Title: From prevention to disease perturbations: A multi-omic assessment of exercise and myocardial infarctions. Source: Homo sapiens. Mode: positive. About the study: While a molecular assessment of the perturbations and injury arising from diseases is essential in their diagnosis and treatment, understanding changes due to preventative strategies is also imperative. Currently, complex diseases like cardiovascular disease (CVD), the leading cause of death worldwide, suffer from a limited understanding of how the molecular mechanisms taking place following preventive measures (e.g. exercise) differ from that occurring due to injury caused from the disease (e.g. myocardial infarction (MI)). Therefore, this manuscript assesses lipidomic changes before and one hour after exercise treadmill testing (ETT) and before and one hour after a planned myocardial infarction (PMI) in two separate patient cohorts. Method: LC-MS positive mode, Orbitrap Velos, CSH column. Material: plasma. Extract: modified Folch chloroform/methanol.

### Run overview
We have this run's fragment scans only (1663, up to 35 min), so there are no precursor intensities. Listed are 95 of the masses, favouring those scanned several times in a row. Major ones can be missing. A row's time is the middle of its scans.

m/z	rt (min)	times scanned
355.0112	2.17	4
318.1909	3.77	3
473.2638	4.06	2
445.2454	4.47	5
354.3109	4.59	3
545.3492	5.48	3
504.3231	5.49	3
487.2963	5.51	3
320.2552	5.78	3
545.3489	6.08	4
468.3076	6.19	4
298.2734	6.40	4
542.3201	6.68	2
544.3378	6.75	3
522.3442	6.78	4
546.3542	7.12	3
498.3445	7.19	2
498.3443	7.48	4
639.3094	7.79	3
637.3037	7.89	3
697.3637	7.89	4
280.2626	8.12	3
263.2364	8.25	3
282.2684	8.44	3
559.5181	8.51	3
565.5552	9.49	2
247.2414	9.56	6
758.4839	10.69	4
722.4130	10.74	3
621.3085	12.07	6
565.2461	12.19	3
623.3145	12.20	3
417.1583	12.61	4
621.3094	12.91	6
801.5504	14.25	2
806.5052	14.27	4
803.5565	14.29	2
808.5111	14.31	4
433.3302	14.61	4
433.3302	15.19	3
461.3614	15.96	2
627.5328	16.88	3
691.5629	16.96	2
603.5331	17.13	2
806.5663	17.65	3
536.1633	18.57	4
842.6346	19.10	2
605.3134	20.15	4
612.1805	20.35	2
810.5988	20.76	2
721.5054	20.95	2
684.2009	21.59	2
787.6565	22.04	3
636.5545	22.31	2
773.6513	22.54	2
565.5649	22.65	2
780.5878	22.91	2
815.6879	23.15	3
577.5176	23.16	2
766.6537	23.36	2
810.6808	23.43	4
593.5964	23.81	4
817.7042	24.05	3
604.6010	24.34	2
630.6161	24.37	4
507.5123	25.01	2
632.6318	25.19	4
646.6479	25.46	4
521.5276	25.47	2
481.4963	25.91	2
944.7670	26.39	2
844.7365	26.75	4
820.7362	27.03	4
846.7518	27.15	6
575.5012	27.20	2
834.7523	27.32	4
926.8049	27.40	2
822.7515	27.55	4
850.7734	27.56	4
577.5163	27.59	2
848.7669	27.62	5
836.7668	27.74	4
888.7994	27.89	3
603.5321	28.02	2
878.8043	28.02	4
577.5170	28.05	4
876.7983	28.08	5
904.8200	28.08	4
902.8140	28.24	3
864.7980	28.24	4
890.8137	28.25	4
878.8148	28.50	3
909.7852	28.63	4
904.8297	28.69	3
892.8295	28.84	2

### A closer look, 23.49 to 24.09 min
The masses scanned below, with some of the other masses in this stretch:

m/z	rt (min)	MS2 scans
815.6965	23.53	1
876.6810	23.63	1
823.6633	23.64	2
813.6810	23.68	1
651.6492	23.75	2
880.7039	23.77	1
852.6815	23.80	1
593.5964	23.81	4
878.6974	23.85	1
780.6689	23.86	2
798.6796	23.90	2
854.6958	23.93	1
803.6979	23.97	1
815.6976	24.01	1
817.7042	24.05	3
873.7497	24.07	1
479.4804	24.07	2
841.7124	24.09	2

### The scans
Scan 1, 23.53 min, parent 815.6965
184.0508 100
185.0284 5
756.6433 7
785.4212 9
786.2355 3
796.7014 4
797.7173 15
A weak lead: SM 42:1;O2, C47H95N2O6P, [M+H]+.
Assigned peaks: m/z 184.0508 C12H8O2+•

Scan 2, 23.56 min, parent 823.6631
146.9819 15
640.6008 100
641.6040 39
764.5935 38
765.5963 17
C46H93N2NaO6P+; most likely C46H93N2O6P as [M+Na]+. No structure assigned. Likely class: Sphingolipids.
Assigned peaks: m/z 146.9819 C2H5NaO4P+; m/z 764.5935 C43H84NNaO6P+

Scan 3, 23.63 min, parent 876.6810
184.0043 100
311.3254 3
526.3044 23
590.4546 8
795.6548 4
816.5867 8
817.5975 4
Tentative composition C52H95NO7P+. This scan alone may not settle the call.

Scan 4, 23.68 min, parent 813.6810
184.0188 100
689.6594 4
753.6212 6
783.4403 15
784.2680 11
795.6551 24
Tentative composition C47H94N2O6P+. This scan alone may not settle the call.

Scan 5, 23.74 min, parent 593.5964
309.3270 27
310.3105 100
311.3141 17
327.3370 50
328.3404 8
Likely CCCCCCCCCCCCCCCCCC(=O)NCCNC(=O)CCCCCCCCCCCCCCCCC or a close isomer (C38H76N2O2, [M+H]+). Likely class: Fatty Acyls.
Assigned peaks: m/z 309.3270 C20H41N2+; m/z 310.3105 C20H40NO+; m/z 327.3370 C20H43N2O+

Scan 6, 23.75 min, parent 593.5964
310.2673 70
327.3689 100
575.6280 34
Tentative composition C38H77N2O2+. This scan alone may not settle the call. Some main peaks are unassigned, so the spectrum may be mixed.

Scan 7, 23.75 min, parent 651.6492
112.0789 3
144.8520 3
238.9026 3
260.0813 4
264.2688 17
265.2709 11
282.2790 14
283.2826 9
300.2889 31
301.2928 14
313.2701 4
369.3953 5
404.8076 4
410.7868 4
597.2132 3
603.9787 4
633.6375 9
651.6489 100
Likely inorganic or metal-containing ion. This scan alone may not settle the call.

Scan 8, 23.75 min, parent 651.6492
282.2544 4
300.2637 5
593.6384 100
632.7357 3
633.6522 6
Likely inorganic or metal-containing ion. This scan alone may not settle the call.

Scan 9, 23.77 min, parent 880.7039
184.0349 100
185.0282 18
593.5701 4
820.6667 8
Tentative composition C52H97NO7P+. The selected precursor is its M+2 isotope peak.

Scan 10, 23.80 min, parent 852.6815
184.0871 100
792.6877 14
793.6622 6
Tentative composition C50H95NO7P+. This scan alone may not settle the call.
Assigned peaks: m/z 184.0871 C13H12O+•

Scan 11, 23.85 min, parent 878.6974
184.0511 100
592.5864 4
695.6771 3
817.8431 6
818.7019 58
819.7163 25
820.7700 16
C52H97NO7P+; most likely C52H96NO7P as [M+H]+. No structure assigned. This scan alone may not settle the call.

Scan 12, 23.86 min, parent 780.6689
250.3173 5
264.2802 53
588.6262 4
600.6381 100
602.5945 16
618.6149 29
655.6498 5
Ion formula C47H90NO7+; adduct and structure open. This scan alone may not settle the call.

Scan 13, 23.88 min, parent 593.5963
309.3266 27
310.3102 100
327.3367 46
Likely CCCCCCCCCCCCCCCCCC(=O)NCCNC(=O)CCCCCCCCCCCCCCCCC or a close isomer (C38H76N2O2, [M+H]+). Likely class: Fatty Acyls.
Assigned peaks: m/z 309.3266 C20H41N2+; m/z 310.3102 C20H40NO+; m/z 327.3367 C20H43N2O+

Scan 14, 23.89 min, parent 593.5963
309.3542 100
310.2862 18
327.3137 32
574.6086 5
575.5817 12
Tentative composition C38H77N2O2+.

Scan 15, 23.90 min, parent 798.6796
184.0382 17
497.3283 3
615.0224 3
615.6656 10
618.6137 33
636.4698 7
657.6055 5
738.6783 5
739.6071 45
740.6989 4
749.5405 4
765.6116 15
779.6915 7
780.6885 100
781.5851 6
Tentative composition C47H92NO8+.

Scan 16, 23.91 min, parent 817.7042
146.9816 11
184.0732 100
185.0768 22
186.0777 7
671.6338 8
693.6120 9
Tentative composition C47H96N2O6P+. The selected precursor is its M+2 isotope peak.

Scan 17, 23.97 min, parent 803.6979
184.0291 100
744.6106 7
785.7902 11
C46H96N2O6P+; most likely C46H95N2O6P as [M+H]+. No structure assigned. Likely class: Sphingolipids. This scan alone may not settle the call.
Assigned peaks: m/z 184.0291 C8H9O3P+•

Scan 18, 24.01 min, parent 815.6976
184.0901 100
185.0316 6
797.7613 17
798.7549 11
Tentative composition C47H96N2O6P+.

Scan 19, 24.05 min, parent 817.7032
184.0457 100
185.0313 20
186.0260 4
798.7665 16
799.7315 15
Tentative composition C47H96N2O6P+. The selected precursor is its M+2 isotope peak.

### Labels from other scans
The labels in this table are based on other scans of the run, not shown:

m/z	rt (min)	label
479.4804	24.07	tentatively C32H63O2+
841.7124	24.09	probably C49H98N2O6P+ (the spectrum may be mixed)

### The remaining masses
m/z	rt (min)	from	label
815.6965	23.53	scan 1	tentatively SM 42:1;O2, C47H95N2O6P [M+H]+
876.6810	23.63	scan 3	tentatively C52H95NO7P+
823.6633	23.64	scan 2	probably C46H93N2O6P [M+Na]+
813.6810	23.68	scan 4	tentatively C47H94N2O6P+
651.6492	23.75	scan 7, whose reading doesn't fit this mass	unknown
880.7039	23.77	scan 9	perhaps an isotope peak of C52H97NO7P+
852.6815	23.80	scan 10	tentatively C50H95NO7P+
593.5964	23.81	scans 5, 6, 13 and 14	likely CCCCCCCCCCCCCCCCCC(=O)NCCNC(=O)CCCCCCCCCCCCCCCCC or an isomer, C38H76N2O2 [M+H]+, usually a lab contaminant
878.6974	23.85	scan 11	probably C52H96NO7P [M+H]+
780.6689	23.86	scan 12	probably C47H90NO7+
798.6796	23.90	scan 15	tentatively C47H92NO8+
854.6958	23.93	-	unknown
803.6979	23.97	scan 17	probably C46H95N2O6P [M+H]+
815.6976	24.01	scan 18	tentatively C47H96N2O6P+
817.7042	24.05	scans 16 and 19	perhaps an isotope peak of C47H96N2O6P+
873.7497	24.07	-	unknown